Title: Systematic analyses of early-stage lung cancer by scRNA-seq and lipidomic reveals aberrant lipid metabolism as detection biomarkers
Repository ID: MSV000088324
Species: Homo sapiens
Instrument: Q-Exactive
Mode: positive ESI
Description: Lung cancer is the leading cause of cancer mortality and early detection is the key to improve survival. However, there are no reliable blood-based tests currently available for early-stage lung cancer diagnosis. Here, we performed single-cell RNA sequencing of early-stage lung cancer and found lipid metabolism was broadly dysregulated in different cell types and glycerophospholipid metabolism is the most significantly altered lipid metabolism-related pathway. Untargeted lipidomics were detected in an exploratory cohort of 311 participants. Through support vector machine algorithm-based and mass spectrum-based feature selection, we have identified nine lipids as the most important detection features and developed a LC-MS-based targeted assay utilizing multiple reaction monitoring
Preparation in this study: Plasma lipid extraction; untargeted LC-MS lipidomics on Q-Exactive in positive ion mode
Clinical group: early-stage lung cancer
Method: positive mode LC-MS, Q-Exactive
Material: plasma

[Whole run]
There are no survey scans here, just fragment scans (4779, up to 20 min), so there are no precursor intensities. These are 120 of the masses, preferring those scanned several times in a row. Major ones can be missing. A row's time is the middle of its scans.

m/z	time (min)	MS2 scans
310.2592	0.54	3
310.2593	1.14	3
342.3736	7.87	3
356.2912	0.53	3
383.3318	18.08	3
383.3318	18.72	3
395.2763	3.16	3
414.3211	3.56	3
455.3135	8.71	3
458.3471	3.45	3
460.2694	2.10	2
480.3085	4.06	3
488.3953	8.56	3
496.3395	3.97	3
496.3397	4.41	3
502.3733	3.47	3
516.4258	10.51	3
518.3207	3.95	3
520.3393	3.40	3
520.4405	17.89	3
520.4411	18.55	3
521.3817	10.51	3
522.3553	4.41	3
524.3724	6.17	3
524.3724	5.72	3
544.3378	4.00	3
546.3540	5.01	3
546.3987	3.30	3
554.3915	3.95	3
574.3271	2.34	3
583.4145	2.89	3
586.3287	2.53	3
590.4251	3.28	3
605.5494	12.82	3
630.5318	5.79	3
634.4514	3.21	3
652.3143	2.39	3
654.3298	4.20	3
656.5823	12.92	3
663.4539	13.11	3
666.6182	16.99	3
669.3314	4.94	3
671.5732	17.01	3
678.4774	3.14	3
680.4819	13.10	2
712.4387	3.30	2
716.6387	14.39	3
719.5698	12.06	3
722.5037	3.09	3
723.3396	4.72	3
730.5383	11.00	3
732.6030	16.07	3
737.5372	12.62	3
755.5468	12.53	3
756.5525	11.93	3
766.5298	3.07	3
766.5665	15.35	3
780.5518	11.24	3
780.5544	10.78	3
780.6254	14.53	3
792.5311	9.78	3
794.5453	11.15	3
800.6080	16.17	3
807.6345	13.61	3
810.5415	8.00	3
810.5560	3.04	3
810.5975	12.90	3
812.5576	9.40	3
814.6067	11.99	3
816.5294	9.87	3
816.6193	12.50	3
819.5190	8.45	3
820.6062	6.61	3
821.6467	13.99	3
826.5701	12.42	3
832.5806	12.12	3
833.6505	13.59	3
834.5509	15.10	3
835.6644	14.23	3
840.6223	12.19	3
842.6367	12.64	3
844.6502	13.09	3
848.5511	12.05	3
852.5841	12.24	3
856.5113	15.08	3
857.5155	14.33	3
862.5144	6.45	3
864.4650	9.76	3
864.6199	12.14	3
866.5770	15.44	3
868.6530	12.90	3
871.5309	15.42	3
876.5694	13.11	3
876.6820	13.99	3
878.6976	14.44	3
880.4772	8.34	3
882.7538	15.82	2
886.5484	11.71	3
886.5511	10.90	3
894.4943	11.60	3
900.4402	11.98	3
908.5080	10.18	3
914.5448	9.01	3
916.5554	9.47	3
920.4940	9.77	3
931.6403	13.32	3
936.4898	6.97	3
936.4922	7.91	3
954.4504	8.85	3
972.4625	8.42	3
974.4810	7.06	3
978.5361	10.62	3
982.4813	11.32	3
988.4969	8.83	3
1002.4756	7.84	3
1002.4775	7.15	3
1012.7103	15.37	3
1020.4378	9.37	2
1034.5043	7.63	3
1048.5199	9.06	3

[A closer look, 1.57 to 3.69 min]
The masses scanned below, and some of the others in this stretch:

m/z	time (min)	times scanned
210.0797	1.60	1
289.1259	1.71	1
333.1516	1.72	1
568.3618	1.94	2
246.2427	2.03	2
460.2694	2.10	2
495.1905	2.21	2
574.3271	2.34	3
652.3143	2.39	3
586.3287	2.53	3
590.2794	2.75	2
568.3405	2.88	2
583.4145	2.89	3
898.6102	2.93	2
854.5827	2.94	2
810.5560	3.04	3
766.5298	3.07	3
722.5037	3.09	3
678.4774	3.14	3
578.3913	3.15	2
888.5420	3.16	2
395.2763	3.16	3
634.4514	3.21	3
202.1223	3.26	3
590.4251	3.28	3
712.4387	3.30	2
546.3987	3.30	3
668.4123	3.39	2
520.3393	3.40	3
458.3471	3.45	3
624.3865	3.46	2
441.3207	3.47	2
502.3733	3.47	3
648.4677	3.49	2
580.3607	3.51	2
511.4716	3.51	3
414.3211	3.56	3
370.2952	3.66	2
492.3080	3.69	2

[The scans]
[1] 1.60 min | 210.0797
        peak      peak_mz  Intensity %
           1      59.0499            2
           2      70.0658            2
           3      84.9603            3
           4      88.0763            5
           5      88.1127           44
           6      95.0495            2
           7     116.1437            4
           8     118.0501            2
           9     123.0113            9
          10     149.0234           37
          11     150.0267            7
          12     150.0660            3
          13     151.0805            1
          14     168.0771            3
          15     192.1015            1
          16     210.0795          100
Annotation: Ion formula probably C7H16NO4S+. This spectrum alone may not be enough to confirm it.
Peaks:
- 70.0658 = C4H8N+
- 88.0763 = C4H10NO+
- 88.1127 = C5H14N+
- 118.0501 = C4H8NO3+ (C3H8OS lost)
- 123.0113 = C3H7O3S+ (C4H9NO lost)
- 210.0795 = C7H16NO4S+ (precursor)
Ranked candidates for C7H15NO4S [M+H]+:
- 3[N-Morpholino]propane sulfonic acid, O=S(=O)(O)CCCN1CCOCC1 (0.51)
- not listed (0.49)

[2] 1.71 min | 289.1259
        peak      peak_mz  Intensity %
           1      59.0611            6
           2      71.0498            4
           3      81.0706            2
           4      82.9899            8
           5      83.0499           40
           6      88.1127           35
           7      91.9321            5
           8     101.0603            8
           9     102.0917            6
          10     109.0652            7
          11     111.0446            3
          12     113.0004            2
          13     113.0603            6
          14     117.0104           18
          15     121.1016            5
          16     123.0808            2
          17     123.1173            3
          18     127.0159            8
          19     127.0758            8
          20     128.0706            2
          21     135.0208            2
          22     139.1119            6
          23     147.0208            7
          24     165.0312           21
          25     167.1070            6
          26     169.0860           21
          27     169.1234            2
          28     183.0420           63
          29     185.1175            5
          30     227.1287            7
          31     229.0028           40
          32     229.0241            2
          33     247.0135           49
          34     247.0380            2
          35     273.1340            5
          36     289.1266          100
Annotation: Small ions: 121.1016 C9H13+, 88.1127 C5H14N+, 59.0611 C2H7N2+. Formula: undetermined. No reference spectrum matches.

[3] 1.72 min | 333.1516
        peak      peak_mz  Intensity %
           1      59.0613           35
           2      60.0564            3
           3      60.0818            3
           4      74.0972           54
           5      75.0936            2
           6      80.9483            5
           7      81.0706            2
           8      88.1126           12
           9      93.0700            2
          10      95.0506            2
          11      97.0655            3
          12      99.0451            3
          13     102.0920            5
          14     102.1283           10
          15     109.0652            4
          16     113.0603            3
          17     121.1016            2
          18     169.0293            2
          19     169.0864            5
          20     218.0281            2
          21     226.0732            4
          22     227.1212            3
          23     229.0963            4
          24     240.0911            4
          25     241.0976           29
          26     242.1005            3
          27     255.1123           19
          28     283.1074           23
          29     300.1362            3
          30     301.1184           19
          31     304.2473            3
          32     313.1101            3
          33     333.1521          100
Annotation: Small ions: 102.1283 C6H16N+, 99.0451 C5H7O2+, 88.1126 C5H14N+, 74.0972 C4H12N+, 59.0613 C2H7N2+. Formula: undetermined. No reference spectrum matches.

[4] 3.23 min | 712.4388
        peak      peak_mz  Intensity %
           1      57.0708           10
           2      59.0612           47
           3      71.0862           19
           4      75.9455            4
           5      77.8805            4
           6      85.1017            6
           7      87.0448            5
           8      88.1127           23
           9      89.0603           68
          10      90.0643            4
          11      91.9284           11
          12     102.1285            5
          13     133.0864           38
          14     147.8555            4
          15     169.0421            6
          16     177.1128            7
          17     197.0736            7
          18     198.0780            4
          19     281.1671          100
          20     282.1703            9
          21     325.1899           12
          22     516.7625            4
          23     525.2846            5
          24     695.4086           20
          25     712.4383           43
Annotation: Small ions: 89.0603 C4H9O2+, 88.1127 C5H14N+, 87.0448 C4H7O2+, 85.1017 C6H13+, 71.0862 C5H11+, 59.0612 C2H7N2+, 57.0708 C4H9+. Possible markers: 89.0603 (polyethylene glycol unit). Formula: undetermined. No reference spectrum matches.

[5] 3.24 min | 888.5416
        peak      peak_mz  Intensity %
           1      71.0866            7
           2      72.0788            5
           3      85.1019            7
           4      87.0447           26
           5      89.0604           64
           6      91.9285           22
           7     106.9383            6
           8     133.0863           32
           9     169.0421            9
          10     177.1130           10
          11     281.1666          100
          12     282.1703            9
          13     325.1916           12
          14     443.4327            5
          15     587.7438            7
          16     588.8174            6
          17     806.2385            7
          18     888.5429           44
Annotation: Small ions: 89.0604 C4H9O2+, 87.0447 C4H7O2+, 85.1019 C6H13+, 71.0866 C5H11+. Possible markers: 89.0604 (polyethylene glycol unit). Formula: undetermined. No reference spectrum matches.

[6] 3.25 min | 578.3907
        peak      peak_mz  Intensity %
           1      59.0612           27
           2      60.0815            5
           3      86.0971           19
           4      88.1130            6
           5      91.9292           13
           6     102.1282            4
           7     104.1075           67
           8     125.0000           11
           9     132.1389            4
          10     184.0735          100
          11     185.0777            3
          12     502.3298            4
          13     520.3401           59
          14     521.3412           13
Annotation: Small ions: 104.1075 C5H14NO+, 88.1130 C5H14N+, 86.0971 C5H12N+, 59.0612 C2H7N2+. Possible markers: 104.1075 (choline). Formula: undetermined. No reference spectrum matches.

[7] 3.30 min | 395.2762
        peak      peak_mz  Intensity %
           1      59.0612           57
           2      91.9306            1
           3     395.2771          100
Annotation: The ion is C21H40NaO5+. Another ion of the same compound would help confirm this.

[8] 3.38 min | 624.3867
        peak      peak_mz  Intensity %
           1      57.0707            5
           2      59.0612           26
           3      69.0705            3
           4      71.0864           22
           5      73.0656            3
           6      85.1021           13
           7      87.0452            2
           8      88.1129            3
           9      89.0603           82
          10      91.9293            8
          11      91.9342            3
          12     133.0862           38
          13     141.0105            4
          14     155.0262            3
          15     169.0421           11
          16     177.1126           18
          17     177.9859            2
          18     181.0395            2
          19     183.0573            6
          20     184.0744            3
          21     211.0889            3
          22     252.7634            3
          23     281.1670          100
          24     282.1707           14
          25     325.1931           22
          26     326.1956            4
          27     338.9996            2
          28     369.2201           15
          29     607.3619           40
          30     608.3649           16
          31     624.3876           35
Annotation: Precursor loses NH3 to 607.3619. Small ions: 89.0603 C4H9O2+, 85.1021 C6H13+, 71.0864 C5H11+, 59.0612 C2H7N2+. Possible markers: 89.0603 (polyethylene glycol unit). Formula: undetermined. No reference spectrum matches.

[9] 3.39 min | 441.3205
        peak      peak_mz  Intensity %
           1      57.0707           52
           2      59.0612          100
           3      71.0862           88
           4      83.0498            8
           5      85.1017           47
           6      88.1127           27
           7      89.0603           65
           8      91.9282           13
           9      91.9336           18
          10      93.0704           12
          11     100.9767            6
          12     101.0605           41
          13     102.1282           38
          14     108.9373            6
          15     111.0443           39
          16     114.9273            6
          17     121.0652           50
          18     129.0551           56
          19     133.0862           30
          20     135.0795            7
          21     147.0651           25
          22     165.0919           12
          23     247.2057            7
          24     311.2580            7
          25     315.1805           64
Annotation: The ion is C25H45O6+.
Peaks:
- 57.0707 = C4H9+
- 71.0862 = C5H11+
- 83.0498 = C5H7O+
- 85.1017 = C6H13+
- 93.0704 = C7H9+
- 101.0605 = C5H9O2+
- 111.0443 = C6H7O2+
- 121.0652 = C8H9O+
- 129.0551 = C6H9O3+
- 147.0651 = C6H11O4+
- 165.0919 = C10H13O2+
- 247.2057 = C17H27O+
- 311.2580 = C19H35O3+
- 315.1805 = C16H27O6+

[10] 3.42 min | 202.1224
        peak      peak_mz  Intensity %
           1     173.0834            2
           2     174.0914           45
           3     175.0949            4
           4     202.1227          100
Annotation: [M+H]+ of C13H15NO; best candidate, uncertain: 6-ethoxy-2,4-dimethylquinoline, CCOc1ccc2nc(C)cc(C)c2c1.
Peaks:
- 174.0914 = C11H12NO+ (C2H4 lost)
- 202.1227 = C13H16NO+ (precursor)
Ranked candidates for C13H15NO [M+H]+:
- 6-ethoxy-2,4-dimethylquinoline, CCOc1ccc2nc(C)cc(C)c2c1 (0.66)
- not listed (0.34)

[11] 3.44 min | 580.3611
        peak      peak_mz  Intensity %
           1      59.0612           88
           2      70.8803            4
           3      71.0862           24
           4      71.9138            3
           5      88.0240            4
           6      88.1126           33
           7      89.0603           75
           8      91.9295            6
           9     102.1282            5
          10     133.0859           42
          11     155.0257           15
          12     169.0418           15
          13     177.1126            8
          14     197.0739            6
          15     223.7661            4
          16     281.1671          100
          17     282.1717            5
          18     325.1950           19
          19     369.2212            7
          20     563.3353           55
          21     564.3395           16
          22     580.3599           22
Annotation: Ion formula probably C29H55ClNO8+.
Peaks:
- 71.0862 = C5H11+
- 155.0257 = C8H8ClO+
- 169.0418 = C9H10ClO+
- 197.0739 = C11H14ClO+
- 281.1671 = C17H26ClO+
- 563.3353 = C29H52ClO8+ (NH3 lost)
- 580.3599 = C29H55ClNO8+ (precursor)

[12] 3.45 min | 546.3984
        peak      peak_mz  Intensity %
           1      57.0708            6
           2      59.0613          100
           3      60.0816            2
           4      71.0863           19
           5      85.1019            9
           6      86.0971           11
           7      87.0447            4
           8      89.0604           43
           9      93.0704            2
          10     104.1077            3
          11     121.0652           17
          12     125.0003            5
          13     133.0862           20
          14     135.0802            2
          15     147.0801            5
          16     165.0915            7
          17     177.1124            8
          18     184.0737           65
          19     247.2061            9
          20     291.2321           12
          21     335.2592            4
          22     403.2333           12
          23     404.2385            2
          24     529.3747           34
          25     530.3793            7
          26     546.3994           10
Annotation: Precursor loses NH3 to 529.3747. Small ions: 89.0604 C4H9O2+, 86.0971 C5H12N+, 85.1019 C6H13+, 71.0863 C5H11+, 59.0613 C2H7N2+, 57.0708 C4H9+. Possible markers: 89.0604 (polyethylene glycol unit). Formula: undetermined. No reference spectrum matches.

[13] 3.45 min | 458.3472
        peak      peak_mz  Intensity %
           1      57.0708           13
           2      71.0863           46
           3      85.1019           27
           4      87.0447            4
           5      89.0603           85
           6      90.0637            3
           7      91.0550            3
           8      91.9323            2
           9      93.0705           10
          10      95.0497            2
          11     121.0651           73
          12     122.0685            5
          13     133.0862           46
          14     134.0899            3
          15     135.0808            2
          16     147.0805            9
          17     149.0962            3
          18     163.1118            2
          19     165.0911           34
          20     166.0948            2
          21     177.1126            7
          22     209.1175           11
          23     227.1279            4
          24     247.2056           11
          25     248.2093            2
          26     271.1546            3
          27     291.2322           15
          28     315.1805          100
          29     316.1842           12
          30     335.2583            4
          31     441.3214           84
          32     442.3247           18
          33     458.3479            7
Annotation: C25H48NO6+; most likely C25H44O6 as [M+NH4]+. No structure assigned. Class: Benzene and substituted derivatives.
Peaks:
- 57.0708 = C4H9+
- 71.0863 = C5H11+
- 85.1019 = C6H13+
- 93.0705 = C7H9+
- 121.0651 = C8H9O+
- 147.0805 = C10H11O+
- 165.0911 = C10H13O2+
- 209.1175 = C12H17O3+
- 227.1279 = C12H19O4+
- 247.2056 = C17H27O+
- 315.1805 = C16H27O6+
- 441.3214 = C25H45O6+ (NH3 lost)
- 458.3479 = C25H48NO6+ (precursor)
Ranked candidates for C25H44O6 [M+NH4]+:
- CCCCCCC(C)(C)c1ccc(OCCOCCOCCOCCOCCO)cc1 (0.28)
- CCCCCCCCCc1ccc(OCCOCCOCCOCCOCCO)cc1 (0.14)
- not listed (0.58)

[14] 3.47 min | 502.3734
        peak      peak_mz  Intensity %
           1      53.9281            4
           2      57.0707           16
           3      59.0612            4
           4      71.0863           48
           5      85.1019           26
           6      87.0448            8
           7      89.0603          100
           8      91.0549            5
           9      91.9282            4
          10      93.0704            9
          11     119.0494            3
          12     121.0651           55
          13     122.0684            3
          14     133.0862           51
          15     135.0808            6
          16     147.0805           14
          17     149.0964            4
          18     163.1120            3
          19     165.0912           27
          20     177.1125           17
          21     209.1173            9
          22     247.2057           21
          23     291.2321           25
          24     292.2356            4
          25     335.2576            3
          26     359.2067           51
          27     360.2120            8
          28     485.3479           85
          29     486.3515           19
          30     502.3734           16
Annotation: C27H52NO7+; most likely C27H48O7 as [M+NH4]+. No structure assigned. Class: Benzene and substituted derivatives.
Peaks:
- 57.0707 = C4H9+
- 71.0863 = C5H11+
- 85.1019 = C6H13+
- 87.0448 = C4H7O2+
- 91.0549 = C7H7+
- 93.0704 = C7H9+
- 121.0651 = C8H9O+
- 135.0808 = C9H11O+
- 147.0805 = C10H11O+
- 149.0964 = C10H13O+
- 165.0912 = C10H13O2+
- 209.1173 = C12H17O3+
- 247.2057 = C17H27O+
- 359.2067 = C18H31O7+
- 485.3479 = C27H49O7+ (NH3 lost)
- 502.3734 = C27H52NO7+ (precursor)
Ranked candidates for C27H48O7 [M+NH4]+:
- CCCCCCC(C)(C)c1ccc(OCCOCCOCCOCCOCCOCCO)cc1 (0.21)
- CCCCCCCCCc1ccc(OCCOCCOCCOCCOCCOCCO)cc1 (0.14)
- not listed (0.65)

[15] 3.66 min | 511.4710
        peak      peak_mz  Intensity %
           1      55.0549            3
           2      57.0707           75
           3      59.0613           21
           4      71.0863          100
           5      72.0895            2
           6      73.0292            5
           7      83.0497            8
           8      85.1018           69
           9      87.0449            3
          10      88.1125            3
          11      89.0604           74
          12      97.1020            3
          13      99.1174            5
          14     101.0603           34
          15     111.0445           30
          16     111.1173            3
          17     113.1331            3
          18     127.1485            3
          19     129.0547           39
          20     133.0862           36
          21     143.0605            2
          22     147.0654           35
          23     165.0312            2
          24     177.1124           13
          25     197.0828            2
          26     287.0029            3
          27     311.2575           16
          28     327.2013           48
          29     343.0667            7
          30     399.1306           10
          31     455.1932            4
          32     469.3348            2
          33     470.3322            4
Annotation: Ion formula probably C32H63O4+. Class: Fatty Acyls.
Peaks:
- 57.0707 = C4H9+
- 71.0863 = C5H11+
- 73.0292 = C3H5O2+
- 83.0497 = C5H7O+
- 85.1018 = C6H13+
- 99.1174 = C7H15+
- 101.0603 = C5H9O2+
- 111.0445 = C6H7O2+
- 129.0547 = C6H9O3+
- 147.0654 = C6H11O4+
- 311.2575 = C19H35O3+

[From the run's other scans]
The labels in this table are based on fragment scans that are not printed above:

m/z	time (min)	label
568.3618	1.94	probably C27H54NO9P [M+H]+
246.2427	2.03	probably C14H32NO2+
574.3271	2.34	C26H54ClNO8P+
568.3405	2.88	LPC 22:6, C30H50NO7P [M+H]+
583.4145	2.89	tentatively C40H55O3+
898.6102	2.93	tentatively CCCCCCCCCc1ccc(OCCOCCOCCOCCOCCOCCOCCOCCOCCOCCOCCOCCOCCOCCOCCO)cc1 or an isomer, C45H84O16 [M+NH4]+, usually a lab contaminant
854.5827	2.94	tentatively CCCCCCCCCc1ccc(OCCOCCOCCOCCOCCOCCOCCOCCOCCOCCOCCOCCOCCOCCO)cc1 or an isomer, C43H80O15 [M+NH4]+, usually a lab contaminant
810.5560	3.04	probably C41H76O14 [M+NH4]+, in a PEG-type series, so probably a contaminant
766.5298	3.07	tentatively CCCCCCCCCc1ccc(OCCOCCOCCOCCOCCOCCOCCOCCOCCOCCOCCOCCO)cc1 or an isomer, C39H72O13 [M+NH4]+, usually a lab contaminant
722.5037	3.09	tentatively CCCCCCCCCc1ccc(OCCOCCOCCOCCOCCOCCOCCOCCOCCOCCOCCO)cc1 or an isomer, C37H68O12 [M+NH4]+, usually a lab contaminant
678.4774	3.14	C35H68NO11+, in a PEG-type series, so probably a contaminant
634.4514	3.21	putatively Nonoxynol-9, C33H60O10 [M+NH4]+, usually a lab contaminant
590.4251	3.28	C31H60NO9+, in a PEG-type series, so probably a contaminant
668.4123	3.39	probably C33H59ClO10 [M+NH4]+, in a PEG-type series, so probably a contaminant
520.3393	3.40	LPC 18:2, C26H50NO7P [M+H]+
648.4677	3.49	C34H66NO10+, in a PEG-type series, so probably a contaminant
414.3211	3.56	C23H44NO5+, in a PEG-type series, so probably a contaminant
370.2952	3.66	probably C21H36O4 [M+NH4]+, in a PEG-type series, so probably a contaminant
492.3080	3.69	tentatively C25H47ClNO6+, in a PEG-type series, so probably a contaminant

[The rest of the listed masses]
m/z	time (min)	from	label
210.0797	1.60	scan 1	tentatively C7H16NO4S+
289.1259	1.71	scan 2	unlabelled
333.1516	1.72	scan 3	unlabelled
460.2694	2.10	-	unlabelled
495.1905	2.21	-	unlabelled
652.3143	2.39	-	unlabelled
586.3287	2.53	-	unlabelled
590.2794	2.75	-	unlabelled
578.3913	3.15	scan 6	unlabelled
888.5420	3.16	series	likely a PEG-type polymer or detergent, one of a series 44.026 Da apart in neutral mass
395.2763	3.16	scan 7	probably C21H40NaO5+
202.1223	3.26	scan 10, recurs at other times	tentatively 6-ethoxy-2,4-dimethylquinoline, C13H15NO [M+H]+ (perhaps background, or a peak's tail)
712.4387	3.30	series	likely a PEG-type polymer or detergent, one of a series 44.026 Da apart in neutral mass
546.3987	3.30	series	likely a PEG-type polymer or detergent, one of a series 44.026 Da apart in neutral mass
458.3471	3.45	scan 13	probably C25H44O6 [M+NH4]+, in a PEG-type series, so probably a contaminant
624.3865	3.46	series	likely a PEG-type polymer or detergent, one of a series 44.026 Da apart in neutral mass
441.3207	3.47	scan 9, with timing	probably [M+H]+ of the molecule that gives 458.3471 (C25H44O6), in a PEG-type series, so probably a contaminant
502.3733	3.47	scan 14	probably C27H48O7 [M+NH4]+, in a PEG-type series, so probably a contaminant
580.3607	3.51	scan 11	tentatively C29H55ClNO8+, in a PEG-type series, so probably a contaminant
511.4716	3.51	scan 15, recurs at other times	tentatively C32H63O4+ (perhaps background, or a peak's tail)

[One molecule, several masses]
- At 3.45 min, 2 masses probably come from one molecule, C25H44O6, in a PEG-type series, so probably a contaminant: 458.3471 [M+NH4]+ and 441.3207 [M+H]+.